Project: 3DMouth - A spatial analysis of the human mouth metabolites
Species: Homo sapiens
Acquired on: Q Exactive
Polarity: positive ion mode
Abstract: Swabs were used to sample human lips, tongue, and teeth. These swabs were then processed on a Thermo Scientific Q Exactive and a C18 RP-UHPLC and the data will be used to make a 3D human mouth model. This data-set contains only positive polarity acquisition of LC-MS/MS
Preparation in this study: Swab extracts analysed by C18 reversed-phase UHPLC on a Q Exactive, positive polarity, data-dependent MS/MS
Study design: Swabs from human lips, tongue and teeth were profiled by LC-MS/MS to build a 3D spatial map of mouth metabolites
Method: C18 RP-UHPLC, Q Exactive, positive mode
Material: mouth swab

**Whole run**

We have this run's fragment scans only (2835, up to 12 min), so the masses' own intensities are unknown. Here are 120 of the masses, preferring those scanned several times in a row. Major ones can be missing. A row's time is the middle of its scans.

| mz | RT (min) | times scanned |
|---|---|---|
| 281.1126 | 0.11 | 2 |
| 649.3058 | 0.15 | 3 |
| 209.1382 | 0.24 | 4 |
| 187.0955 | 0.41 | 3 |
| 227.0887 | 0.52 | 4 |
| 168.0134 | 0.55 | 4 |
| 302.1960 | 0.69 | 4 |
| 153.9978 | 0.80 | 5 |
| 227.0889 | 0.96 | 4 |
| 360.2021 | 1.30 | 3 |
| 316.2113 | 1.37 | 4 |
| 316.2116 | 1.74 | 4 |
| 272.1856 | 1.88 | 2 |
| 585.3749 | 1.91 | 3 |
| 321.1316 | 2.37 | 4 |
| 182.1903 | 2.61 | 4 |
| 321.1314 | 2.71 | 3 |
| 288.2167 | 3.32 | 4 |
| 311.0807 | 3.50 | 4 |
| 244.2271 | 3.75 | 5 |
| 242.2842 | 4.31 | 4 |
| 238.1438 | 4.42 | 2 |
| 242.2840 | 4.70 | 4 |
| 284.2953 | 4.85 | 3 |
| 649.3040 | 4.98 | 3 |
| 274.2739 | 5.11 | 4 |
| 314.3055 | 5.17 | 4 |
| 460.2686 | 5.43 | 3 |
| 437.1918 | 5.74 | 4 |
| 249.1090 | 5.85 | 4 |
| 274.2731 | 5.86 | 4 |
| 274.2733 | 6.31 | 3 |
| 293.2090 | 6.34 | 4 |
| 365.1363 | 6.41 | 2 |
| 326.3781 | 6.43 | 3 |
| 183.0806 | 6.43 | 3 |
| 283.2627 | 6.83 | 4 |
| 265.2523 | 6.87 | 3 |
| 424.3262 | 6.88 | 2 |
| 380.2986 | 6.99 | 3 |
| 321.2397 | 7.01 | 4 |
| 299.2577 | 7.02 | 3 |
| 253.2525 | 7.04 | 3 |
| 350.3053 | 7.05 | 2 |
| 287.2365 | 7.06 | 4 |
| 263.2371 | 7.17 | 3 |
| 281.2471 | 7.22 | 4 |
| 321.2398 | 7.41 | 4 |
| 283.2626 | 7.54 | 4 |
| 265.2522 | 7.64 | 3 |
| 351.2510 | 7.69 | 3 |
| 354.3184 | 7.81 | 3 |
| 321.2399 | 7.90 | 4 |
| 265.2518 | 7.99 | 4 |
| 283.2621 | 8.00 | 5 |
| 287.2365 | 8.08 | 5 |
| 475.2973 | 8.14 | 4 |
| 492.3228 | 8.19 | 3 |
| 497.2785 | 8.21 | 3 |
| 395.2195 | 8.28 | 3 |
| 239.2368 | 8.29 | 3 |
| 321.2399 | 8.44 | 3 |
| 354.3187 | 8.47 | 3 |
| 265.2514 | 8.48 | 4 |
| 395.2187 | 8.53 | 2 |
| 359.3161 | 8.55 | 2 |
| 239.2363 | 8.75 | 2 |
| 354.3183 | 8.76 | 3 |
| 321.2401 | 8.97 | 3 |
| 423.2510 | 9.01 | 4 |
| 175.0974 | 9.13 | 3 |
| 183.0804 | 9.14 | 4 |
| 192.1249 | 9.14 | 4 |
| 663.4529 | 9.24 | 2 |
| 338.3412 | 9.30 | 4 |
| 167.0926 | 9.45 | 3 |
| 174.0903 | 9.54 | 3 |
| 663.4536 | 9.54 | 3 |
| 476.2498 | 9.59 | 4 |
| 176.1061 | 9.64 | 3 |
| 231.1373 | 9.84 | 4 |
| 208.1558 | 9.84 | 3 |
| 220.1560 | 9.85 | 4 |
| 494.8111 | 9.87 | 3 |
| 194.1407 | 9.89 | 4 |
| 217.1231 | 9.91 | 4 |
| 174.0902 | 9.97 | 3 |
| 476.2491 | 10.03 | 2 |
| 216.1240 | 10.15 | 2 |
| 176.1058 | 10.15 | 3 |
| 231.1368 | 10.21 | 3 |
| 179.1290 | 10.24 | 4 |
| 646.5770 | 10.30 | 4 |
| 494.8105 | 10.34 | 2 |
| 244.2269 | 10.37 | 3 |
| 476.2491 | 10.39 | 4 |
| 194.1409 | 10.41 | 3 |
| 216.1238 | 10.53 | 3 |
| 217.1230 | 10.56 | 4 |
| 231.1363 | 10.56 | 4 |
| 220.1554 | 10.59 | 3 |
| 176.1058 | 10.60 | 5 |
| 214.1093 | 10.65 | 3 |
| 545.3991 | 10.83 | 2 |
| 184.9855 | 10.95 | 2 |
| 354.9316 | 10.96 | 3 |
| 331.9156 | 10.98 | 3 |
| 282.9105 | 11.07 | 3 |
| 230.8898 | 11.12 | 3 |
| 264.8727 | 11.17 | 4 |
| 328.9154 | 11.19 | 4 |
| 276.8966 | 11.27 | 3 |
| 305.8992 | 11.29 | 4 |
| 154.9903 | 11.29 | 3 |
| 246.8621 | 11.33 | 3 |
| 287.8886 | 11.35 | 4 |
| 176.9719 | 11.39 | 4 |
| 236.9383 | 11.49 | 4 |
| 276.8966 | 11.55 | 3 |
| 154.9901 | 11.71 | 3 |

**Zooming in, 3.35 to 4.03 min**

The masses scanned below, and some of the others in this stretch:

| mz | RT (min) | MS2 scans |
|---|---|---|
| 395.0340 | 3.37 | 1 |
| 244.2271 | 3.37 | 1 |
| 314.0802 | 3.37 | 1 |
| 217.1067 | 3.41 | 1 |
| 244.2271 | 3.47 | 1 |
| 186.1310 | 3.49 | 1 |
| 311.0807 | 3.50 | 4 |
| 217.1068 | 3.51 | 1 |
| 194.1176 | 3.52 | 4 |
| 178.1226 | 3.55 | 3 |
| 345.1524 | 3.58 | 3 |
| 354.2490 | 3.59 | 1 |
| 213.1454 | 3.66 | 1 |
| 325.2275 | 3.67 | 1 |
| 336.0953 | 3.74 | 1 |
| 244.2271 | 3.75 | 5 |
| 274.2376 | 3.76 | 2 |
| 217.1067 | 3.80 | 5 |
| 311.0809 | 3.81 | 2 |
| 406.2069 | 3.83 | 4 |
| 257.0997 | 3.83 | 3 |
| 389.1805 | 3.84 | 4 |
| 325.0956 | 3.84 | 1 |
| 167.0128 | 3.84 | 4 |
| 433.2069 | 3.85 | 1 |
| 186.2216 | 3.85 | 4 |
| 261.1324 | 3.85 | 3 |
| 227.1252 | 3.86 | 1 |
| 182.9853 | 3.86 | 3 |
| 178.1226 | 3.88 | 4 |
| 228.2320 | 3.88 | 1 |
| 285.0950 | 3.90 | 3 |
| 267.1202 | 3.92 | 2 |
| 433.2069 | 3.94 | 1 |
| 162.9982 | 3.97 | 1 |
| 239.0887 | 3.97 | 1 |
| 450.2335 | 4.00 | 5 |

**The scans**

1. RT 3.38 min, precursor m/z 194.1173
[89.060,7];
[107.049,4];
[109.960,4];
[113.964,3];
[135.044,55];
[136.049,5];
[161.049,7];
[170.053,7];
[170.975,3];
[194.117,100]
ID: The ion is C11H16NO2+. (p = 0.99).
Annotated peaks: 107.049: C7H7O+ (C4H9NO lost); 135.044: C8H7O2+ (C3H9N lost); 194.117: C11H16NO2+ (precursor)

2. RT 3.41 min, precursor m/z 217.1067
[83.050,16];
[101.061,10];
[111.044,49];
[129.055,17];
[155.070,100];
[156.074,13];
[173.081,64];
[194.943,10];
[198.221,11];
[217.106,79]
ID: The ion is C10H17O5+. (p = 0.99).
Annotated peaks: 83.050: C5H7O+; 101.061: C5H9O2+; 111.044: C6H7O2+; 129.055: C6H9O3+ (C4H8O2 lost); 155.070: C8H11O3+ (C2H6O2 lost); 173.081: C8H13O4+ (C2H4O lost); 217.106: C10H17O5+ (precursor)

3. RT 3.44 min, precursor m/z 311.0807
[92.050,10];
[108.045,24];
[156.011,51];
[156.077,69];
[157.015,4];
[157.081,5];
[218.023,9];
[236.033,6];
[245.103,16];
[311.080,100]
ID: C12H14N4O4S, seen as [M+H]+. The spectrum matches Sulfadimethoxine, COc1cc(NS(=O)(=O)c2ccc(N)cc2)nc(OC)n1 (MSI level 2). The spectrum does not separate it from Sulfadoxine (COc1ncnc(NS(=O)(=O)c2ccc(N)cc2)c1OC).
Annotated peaks: 92.050: C6H6N+; 108.045: C6H6NO+; 156.011: C6H6NO2S+; 156.077: C6H10N3O2+; 245.103: C12H13N4O2+ (H2O2S lost); 311.080: C12H15N4O4S+ (precursor)

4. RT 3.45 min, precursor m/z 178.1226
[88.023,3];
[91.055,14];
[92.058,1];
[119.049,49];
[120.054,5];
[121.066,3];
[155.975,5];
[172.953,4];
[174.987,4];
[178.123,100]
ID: The ion is C11H16NO+. (p = 1.00).
Annotated peaks: 91.055: C7H7+ (C4H9NO lost); 119.049: C8H7O+ (C3H9N lost); 121.066: C8H9O+ (C3H7N lost); 178.123: C11H16NO+ (precursor)

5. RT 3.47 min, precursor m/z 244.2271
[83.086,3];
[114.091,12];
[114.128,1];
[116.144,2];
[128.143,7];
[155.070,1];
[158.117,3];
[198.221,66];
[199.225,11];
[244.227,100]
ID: Likely formula C14H29NO2 ([M+H]+, ion C14H30NO2+). (p = 0.99).
Annotated peaks: 114.091: C6H12NO+; 128.143: C8H18N+; 158.117: C8H16NO2+ (C6H14 lost); 198.221: C13H28N+ (CH2O2 lost); 244.227: C14H30NO2+ (precursor)

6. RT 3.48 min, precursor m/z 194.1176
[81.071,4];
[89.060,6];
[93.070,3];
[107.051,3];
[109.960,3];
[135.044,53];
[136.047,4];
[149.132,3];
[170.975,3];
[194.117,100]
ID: The ion is C11H16NO2+. (p = 0.99).
Annotated peaks: 81.071: C6H9+; 93.070: C7H9+; 107.051: C7H7O+ (C4H9NO lost); 135.044: C8H7O2+ (C3H9N lost); 194.117: C11H16NO2+ (precursor)

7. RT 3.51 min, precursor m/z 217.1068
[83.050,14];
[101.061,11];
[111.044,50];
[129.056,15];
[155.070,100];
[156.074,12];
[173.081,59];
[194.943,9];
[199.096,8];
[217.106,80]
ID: The ion is C10H17O5+. (p = 0.99).
Annotated peaks: 83.050: C5H7O+; 101.061: C5H9O2+; 111.044: C6H7O2+; 129.056: C6H9O3+ (C4H8O2 lost); 155.070: C8H11O3+ (C2H6O2 lost); 173.081: C8H13O4+ (C2H4O lost); 199.096: C10H15O4+ (H2O lost); 217.106: C10H17O5+ (precursor)

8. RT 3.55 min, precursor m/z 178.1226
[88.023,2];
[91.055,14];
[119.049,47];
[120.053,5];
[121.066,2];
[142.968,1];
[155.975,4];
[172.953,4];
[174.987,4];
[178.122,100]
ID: The ion is C11H16NO+. (p = 1.00).
Annotated peaks: 91.055: C7H7+ (C4H9NO lost); 119.049: C8H7O+ (C3H9N lost); 121.066: C8H9O+ (C3H7N lost); 178.122: C11H16NO+ (precursor)

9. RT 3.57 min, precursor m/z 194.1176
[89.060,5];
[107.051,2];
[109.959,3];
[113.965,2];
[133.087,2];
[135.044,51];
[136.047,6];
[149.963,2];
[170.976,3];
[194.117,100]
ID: The ion is C11H16NO2+. (p = 0.99).
Annotated peaks: 107.051: C7H7O+ (C4H9NO lost); 135.044: C8H7O2+ (C3H9N lost); 194.117: C11H16NO2+ (precursor)

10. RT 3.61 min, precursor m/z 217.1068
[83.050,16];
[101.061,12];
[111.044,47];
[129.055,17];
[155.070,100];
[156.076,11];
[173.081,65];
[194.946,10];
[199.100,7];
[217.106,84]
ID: The ion is C10H17O5+. (p = 0.99).
Annotated peaks: 83.050: C5H7O+; 101.061: C5H9O2+; 111.044: C6H7O2+; 129.055: C6H9O3+ (C4H8O2 lost); 155.070: C8H11O3+ (C2H6O2 lost); 173.081: C8H13O4+ (C2H4O lost); 217.106: C10H17O5+ (precursor)

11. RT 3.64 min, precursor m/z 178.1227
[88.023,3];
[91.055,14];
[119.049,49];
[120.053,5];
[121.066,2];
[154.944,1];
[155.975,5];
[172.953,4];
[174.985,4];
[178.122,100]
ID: The ion is C11H16NO+. (p = 1.00).
Annotated peaks: 91.055: C7H7+ (C4H9NO lost); 119.049: C8H7O+ (C3H9N lost); 121.066: C8H9O+ (C3H7N lost); 178.122: C11H16NO+ (precursor)

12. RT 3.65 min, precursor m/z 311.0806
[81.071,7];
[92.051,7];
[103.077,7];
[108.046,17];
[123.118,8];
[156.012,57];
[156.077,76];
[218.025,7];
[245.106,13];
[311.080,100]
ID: Level 3: C12H14N4O4S | [M+H]+ | Sulfadimethoxine or isomer | COc1cc(NS(=O)(=O)c2ccc(N)cc2)nc(OC)n1 Could also be Sulfadoxine (COc1ncnc(NS(=O)(=O)c2ccc(N)cc2)c1OC).
Annotated peaks: 108.046: C6H6NO+; 156.012: C6H6NO2S+; 156.077: C6H10N3O2+; 218.025: C6H8N3O4S+ (C6H7N lost); 245.106: C12H13N4O2+ (H2O2S lost); 311.080: C12H15N4O4S+ (precursor)

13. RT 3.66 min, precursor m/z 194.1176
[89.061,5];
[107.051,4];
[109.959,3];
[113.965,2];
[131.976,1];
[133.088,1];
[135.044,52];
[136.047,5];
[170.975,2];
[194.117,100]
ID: The ion is C11H16NO2+. (p = 0.99).
Annotated peaks: 107.051: C7H7O+ (C4H9NO lost); 135.044: C8H7O2+ (C3H9N lost); 194.117: C11H16NO2+ (precursor)

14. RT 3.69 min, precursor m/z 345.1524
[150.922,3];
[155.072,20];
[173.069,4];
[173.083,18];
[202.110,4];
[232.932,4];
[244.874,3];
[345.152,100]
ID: The ion is C14H26NaO8+. Another ion of the same compound would help confirm this. (p = 0.96).
Annotated peaks: 155.072: C8H11O3+; 173.083: C8H13O4+; 345.152: C14H26NaO8+ (precursor)

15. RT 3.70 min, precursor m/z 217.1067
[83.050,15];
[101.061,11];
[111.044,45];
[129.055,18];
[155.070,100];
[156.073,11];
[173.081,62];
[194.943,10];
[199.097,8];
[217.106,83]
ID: The ion is C10H17O5+. (p = 0.99).
Annotated peaks: 83.050: C5H7O+; 101.061: C5H9O2+; 111.044: C6H7O2+; 129.055: C6H9O3+ (C4H8O2 lost); 155.070: C8H11O3+ (C2H6O2 lost); 173.081: C8H13O4+ (C2H4O lost); 199.097: C10H15O4+ (H2O lost); 217.106: C10H17O5+ (precursor)

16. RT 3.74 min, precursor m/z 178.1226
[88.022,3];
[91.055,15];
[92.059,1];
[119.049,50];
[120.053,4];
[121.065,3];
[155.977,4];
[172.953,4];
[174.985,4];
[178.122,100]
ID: The ion is C11H16NO+. (p = 1.00).
Annotated peaks: 91.055: C7H7+ (C4H9NO lost); 119.049: C8H7O+ (C3H9N lost); 121.065: C8H9O+ (C3H7N lost); 178.122: C11H16NO+ (precursor)

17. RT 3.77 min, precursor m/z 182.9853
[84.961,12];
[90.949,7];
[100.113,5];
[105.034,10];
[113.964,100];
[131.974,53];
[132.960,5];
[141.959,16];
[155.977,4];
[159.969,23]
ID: Likely inorganic or metal-containing ion. (p = 0.80)

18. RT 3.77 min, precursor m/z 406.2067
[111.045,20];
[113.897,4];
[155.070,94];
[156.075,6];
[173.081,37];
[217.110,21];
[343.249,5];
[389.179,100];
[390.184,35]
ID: [M+NH4]+ of C18H28O9; a weak lead is 1,4,7,14,17-pentaoxacyclotricosane-8,13,18,23-tetrone, O=C1CCCCC(=O)OCCOC(=O)CCCCC(=O)OCCOCCO1 or something close to it. (p = 0.53).
Annotated peaks: 111.045: C6H7O2+; 155.070: C8H11O3+; 173.081: C8H13O4+; 217.110: C10H17O5+; 389.179: C18H29O9+ (NH3 lost)
Ranked candidates for C18H28O9 [M+NH4]+: 1,4,7,14,17-pentaoxacyclotricosane-8,13,18,23-tetrone, O=C1CCCCC(=O)OCCOC(=O)CCCCC(=O)OCCOCCO1: 0.38; something else: 0.62

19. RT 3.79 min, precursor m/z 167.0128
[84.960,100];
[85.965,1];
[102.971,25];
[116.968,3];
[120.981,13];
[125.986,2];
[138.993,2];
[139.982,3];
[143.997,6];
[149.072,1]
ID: Likely inorganic or metal-containing ion. (p = 0.80)

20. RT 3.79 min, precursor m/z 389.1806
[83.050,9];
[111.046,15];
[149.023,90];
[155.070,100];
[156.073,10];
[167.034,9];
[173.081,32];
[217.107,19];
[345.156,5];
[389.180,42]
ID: Tentatively 1,4,7,14,17-pentaoxacyclotricosane-8,13,18,23-tetrone, O=C1CCCCC(=O)OCCOC(=O)CCCCC(=O)OCCOCCO1 (C18H28O9, [M+H]+). (p = 0.65).
Annotated peaks: 83.050: C5H7O+; 111.046: C6H7O2+; 149.023: C8H5O3+; 155.070: C8H11O3+; 167.034: C8H7O4+; 173.081: C8H13O4+; 217.107: C10H17O5+; 345.156: C16H25O8+ (C2H4O lost); 389.180: C18H29O9+ (precursor)
Ranked candidates for C18H28O9 [M+H]+: 1,4,7,14,17-pentaoxacyclotricosane-8,13,18,23-tetrone, O=C1CCCCC(=O)OCCOC(=O)CCCCC(=O)OCCOCCO1: 0.65; something else: 0.35

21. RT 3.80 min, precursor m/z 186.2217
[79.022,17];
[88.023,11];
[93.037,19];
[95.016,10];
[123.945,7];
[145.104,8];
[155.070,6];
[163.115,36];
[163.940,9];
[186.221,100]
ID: Tentative composition C12H28N+. Possibly formed in the source.

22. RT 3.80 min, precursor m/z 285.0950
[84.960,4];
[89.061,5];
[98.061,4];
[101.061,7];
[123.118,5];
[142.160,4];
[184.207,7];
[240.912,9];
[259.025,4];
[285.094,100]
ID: Tentative composition C11H18NaO7+. Another ion of the same compound would help confirm this.

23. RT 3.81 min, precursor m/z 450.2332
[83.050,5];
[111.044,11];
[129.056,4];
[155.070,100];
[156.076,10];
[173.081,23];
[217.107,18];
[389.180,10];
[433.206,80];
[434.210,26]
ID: [M+NH4]+ of C20H32O10, probably 1,4,7,14,17,20-hexaoxacyclohexacosane-8,13,21,26-tetrone, O=C1CCCCC(=O)OCCOCCOC(=O)CCCCC(=O)OCCOCCO1. (p = 0.74).
Annotated peaks: 83.050: C5H7O+; 111.044: C6H7O2+; 155.070: C8H11O3+; 173.081: C8H13O4+; 217.107: C10H17O5+; 389.180: C18H29O9+ (C2H7NO lost); 433.206: C20H33O10+ (NH3 lost)
Ranked candidates for C20H32O10 [M+NH4]+: 1,4,7,14,17,20-hexaoxacyclohexacosane-8,13,21,26-tetrone, O=C1CCCCC(=O)OCCOCCOC(=O)CCCCC(=O)OCCOCCO1: 0.74; something else: 0.26

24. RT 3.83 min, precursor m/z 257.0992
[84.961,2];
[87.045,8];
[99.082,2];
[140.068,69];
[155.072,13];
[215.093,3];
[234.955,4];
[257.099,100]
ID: The ion is C10H18NaO6+. Another ion of the same compound would help confirm this.

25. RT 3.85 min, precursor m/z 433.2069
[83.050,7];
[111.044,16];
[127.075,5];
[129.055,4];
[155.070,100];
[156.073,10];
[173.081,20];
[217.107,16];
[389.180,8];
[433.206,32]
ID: Tentatively 1,4,7,14,17,20-hexaoxacyclohexacosane-8,13,21,26-tetrone, O=C1CCCCC(=O)OCCOCCOC(=O)CCCCC(=O)OCCOCCO1 (C20H32O10, [M+H]+). (p = 0.67).
Annotated peaks: 83.050: C5H7O+; 111.044: C6H7O2+; 127.075: C7H11O2+; 129.055: C6H9O3+; 155.070: C8H11O3+; 173.081: C8H13O4+; 217.107: C10H17O5+; 389.180: C18H29O9+ (C2H4O lost); 433.206: C20H33O10+ (precursor)
Ranked candidates for C20H32O10 [M+H]+: 1,4,7,14,17,20-hexaoxacyclohexacosane-8,13,21,26-tetrone, O=C1CCCCC(=O)OCCOCCOC(=O)CCCCC(=O)OCCOCCO1: 0.67; something else: 0.33

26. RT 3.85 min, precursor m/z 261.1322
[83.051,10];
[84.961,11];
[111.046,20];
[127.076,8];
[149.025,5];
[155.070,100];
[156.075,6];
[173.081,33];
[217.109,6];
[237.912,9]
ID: Reads as magnesium adduct ion (MgC12H19N3O2+). (p = 0.65)

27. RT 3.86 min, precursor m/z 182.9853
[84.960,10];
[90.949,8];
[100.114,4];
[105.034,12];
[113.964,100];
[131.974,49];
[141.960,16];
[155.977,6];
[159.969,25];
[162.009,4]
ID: Likely inorganic or metal-containing ion. (p = 0.80)

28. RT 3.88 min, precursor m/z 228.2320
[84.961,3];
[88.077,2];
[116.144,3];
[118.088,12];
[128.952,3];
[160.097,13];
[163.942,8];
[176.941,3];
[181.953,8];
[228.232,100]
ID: Tentative composition C14H30NO+.

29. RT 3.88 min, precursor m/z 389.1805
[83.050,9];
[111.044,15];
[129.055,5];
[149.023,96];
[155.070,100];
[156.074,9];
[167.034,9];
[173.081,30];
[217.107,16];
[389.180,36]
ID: Tentatively 1,4,7,14,17-pentaoxacyclotricosane-8,13,18,23-tetrone, O=C1CCCCC(=O)OCCOC(=O)CCCCC(=O)OCCOCCO1 (C18H28O9, [M+H]+). (p = 0.65).
Annotated peaks: 83.050: C5H7O+; 111.044: C6H7O2+; 129.055: C6H9O3+; 149.023: C8H5O3+; 155.070: C8H11O3+; 167.034: C8H7O4+; 173.081: C8H13O4+; 217.107: C10H17O5+; 389.180: C18H29O9+ (precursor)
Ranked candidates for C18H28O9 [M+H]+: 1,4,7,14,17-pentaoxacyclotricosane-8,13,18,23-tetrone, O=C1CCCCC(=O)OCCOC(=O)CCCCC(=O)OCCOCCO1: 0.65; something else: 0.35

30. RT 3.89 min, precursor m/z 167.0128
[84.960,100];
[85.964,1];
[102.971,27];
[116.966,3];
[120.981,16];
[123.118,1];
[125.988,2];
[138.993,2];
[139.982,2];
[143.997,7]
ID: Likely inorganic or metal-containing ion. (p = 0.80)

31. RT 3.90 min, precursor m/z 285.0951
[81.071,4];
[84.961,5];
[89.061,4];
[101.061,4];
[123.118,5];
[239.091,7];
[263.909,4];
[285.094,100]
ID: Tentative composition C11H18NaO7+. Another ion of the same compound would help confirm this. (p = 0.87).
Annotated peaks: 81.071: C6H9+; 89.061: C4H9O2+; 101.061: C5H9O2+; 123.118: C9H15+; 239.091: C10H16NaO5+ (CH2O2 lost); 285.094: C11H18NaO7+ (precursor)

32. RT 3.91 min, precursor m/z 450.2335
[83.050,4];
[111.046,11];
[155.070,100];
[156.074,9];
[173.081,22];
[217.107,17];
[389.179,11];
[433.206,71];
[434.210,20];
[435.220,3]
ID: [M+NH4]+ of C20H32O10, probably 1,4,7,14,17,20-hexaoxacyclohexacosane-8,13,21,26-tetrone, O=C1CCCCC(=O)OCCOCCOC(=O)CCCCC(=O)OCCOCCO1. (p = 0.74). Likely class: Carboxylic acids and derivatives.
Annotated peaks: 111.046: C6H7O2+; 155.070: C8H11O3+; 173.081: C8H13O4+; 217.107: C10H17O5+; 389.179: C18H29O9+ (C2H7NO lost); 433.206: C20H33O10+ (NH3 lost)
Ranked candidates for C20H32O10 [M+NH4]+: 1,4,7,14,17,20-hexaoxacyclohexacosane-8,13,21,26-tetrone, O=C1CCCCC(=O)OCCOCCOC(=O)CCCCC(=O)OCCOCCO1: 0.74; something else: 0.26

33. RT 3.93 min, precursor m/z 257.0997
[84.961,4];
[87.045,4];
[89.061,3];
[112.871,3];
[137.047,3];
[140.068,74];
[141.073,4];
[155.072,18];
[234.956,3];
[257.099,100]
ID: The ion is C10H18NaO6+. Another ion of the same compound would help confirm this.

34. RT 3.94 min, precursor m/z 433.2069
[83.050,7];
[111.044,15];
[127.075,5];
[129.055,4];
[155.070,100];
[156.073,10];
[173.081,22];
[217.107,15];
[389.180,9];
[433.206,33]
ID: Tentatively 1,4,7,14,17,20-hexaoxacyclohexacosane-8,13,21,26-tetrone, O=C1CCCCC(=O)OCCOCCOC(=O)CCCCC(=O)OCCOCCO1 (C20H32O10, [M+H]+). (p = 0.67). Likely class: Carboxylic acids and derivatives.
Annotated peaks: 83.050: C5H7O+; 111.044: C6H7O2+; 127.075: C7H11O2+; 129.055: C6H9O3+; 155.070: C8H11O3+; 173.081: C8H13O4+; 217.107: C10H17O5+; 389.180: C18H29O9+ (C2H4O lost); 433.206: C20H33O10+ (precursor)
Ranked candidates for C20H32O10 [M+H]+: 1,4,7,14,17,20-hexaoxacyclohexacosane-8,13,21,26-tetrone, O=C1CCCCC(=O)OCCOCCOC(=O)CCCCC(=O)OCCOCCO1: 0.67; something else: 0.33

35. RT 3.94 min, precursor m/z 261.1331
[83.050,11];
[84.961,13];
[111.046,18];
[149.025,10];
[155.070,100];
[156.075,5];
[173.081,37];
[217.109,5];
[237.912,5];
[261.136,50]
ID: Reads as magnesium adduct ion (MgC12H19N3O2+). (p = 0.65)

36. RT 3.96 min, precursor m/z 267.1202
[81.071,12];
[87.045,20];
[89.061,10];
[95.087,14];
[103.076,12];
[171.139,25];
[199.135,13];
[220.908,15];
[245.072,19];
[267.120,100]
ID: Tentative composition C12H20NaO5+. The call may need more than this one scan. (p = 0.54).
Annotated peaks: 81.071: C6H9+; 87.045: C4H7O2+; 89.061: C4H9O2+; 95.087: C7H11+; 103.076: C5H11O2+; 171.139: C10H19O2+ (C2HNaO3 lost); 199.135: C11H19O3+ (CHNaO2 lost); 267.120: C12H20NaO5+ (precursor)

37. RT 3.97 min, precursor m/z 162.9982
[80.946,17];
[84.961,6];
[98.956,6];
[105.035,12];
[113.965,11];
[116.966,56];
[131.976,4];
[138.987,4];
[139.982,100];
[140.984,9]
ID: Likely inorganic or metal-containing ion. (p = 0.80)

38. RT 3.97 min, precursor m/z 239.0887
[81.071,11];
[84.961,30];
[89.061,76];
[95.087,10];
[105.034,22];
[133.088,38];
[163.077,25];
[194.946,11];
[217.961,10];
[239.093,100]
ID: Tentatively Lactone G (AA-DEG), O=C1CCCCC(=O)OCCOCCO1 (C10H16O5, [M+Na]+). Another ion of the same compound would help confirm this. (p = 0.58).
Annotated peaks: 81.071: C6H9+; 89.061: C4H9O2+; 95.087: C7H11+; 105.034: C7H5O+; 133.088: C6H13O3+; 163.077: C10H11O2+; 239.093: C10H16NaO5+ (precursor)

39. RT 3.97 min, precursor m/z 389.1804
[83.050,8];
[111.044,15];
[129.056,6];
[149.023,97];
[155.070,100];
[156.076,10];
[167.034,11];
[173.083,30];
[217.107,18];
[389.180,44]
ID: Tentatively 1,4,7,14,17-pentaoxacyclotricosane-8,13,18,23-tetrone, O=C1CCCCC(=O)OCCOC(=O)CCCCC(=O)OCCOCCO1 (C18H28O9, [M+H]+). (p = 0.65).
Annotated peaks: 83.050: C5H7O+; 111.044: C6H7O2+; 129.056: C6H9O3+; 149.023: C8H5O3+; 155.070: C8H11O3+; 167.034: C8H7O4+; 173.083: C8H13O4+; 217.107: C10H17O5+; 389.180: C18H29O9+ (precursor)
Ranked candidates for C18H28O9 [M+H]+: 1,4,7,14,17-pentaoxacyclotricosane-8,13,18,23-tetrone, O=C1CCCCC(=O)OCCOC(=O)CCCCC(=O)OCCOCCO1: 0.65; something else: 0.35

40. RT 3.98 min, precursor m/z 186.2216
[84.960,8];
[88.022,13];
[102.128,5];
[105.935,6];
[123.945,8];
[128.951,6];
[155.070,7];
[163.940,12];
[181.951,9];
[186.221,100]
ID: Tentative composition C12H28N+. Possibly formed in the source.

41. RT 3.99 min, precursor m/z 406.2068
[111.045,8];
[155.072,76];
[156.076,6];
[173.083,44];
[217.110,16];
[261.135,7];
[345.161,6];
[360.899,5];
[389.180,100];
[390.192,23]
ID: [M+NH4]+ of C18H28O9; a weak lead is 1,4,7,14,17-pentaoxacyclotricosane-8,13,18,23-tetrone, O=C1CCCCC(=O)OCCOC(=O)CCCCC(=O)OCCOCCO1 or something close to it. (p = 0.53).
Annotated peaks: 111.045: C6H7O2+; 155.072: C8H11O3+; 173.083: C8H13O4+; 261.135: C12H21O6+; 389.180: C18H29O9+ (NH3 lost)
Ranked candidates for C18H28O9 [M+NH4]+: 1,4,7,14,17-pentaoxacyclotricosane-8,13,18,23-tetrone, O=C1CCCCC(=O)OCCOC(=O)CCCCC(=O)OCCOCCO1: 0.38; something else: 0.62

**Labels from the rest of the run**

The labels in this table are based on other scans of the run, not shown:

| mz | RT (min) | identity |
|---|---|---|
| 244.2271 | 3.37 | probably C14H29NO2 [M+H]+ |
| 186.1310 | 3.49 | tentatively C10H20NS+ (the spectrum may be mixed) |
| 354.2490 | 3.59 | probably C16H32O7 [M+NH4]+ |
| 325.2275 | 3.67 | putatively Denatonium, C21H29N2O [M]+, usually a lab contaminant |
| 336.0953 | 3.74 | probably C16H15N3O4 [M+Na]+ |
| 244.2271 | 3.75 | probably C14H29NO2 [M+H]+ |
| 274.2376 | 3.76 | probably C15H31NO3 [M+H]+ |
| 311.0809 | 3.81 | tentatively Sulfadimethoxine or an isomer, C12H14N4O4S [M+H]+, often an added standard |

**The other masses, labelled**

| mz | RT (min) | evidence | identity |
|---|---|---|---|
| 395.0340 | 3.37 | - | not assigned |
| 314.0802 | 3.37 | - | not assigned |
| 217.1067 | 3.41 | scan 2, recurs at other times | C10H17O5+ (perhaps background, or a peak's tail) |
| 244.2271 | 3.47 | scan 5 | probably C14H29NO2 [M+H]+ |
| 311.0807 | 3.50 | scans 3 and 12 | putatively Sulfadimethoxine or an isomer, C12H14N4O4S [M+H]+, often an added standard |
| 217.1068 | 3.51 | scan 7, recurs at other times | C10H17O5+ (perhaps background, or a peak's tail) |
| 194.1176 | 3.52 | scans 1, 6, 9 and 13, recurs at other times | C11H16NO2+ (perhaps background, or a peak's tail) |
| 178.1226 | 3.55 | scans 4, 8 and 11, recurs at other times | C11H16NO+ (perhaps background, or a peak's tail) |
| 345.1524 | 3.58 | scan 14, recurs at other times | probably C14H26NaO8+ (perhaps background, or a peak's tail) |
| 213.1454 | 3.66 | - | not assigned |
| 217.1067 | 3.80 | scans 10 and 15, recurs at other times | C10H17O5+ (perhaps background, or a peak's tail) |
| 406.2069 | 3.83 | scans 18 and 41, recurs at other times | tentatively 1,4,7,14,17-pentaoxacyclotricosane-8,13,18,23-tetrone or an isomer, C18H28O9 [M+NH4]+, usually a lab contaminant (perhaps background, or a peak's tail) |
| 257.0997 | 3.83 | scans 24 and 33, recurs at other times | probably C10H18NaO6+ (perhaps background, or a peak's tail) |
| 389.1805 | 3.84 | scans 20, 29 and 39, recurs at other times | tentatively 1,4,7,14,17-pentaoxacyclotricosane-8,13,18,23-tetrone, C18H28O9 [M+H]+, usually a lab contaminant (perhaps background, or a peak's tail) |
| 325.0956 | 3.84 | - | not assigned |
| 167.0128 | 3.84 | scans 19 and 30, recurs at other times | probably an inorganic or metal-containing ion (perhaps background, or a peak's tail) |
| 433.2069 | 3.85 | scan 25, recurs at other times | tentatively 1,4,7,14,17,20-hexaoxacyclohexacosane-8,13,21,26-tetrone, C20H32O10 [M+H]+, usually a lab contaminant (perhaps background, or a peak's tail) |
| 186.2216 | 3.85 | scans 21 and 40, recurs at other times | tentatively C12H28N+ (perhaps background, or a peak's tail) |
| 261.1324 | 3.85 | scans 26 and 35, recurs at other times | probably a magnesium adduct ion (perhaps background, or a peak's tail) |
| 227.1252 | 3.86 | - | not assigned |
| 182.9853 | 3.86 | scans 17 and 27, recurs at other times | probably an inorganic or metal-containing ion (perhaps background, or a peak's tail) |
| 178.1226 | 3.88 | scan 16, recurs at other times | C11H16NO+ (perhaps background, or a peak's tail) |
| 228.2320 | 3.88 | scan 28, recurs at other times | tentatively C14H30NO+ (perhaps background, or a peak's tail) |
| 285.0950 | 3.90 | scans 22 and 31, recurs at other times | tentatively C11H18NaO7+ (perhaps background, or a peak's tail) |
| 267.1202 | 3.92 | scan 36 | tentatively C12H20NaO5+ |
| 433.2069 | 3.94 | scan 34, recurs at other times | tentatively 1,4,7,14,17,20-hexaoxacyclohexacosane-8,13,21,26-tetrone, C20H32O10 [M+H]+, usually a lab contaminant (perhaps background, or a peak's tail) |
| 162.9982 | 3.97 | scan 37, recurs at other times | probably an inorganic or metal-containing ion (perhaps background, or a peak's tail) |
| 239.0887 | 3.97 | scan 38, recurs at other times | tentatively Lactone G (AA-DEG), C10H16O5 [M+Na]+, usually a lab contaminant (perhaps background, or a peak's tail) |
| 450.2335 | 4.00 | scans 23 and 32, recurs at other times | likely 1,4,7,14,17,20-hexaoxacyclohexacosane-8,13,21,26-tetrone, C20H32O10 [M+NH4]+, usually a lab contaminant (perhaps background, or a peak's tail) |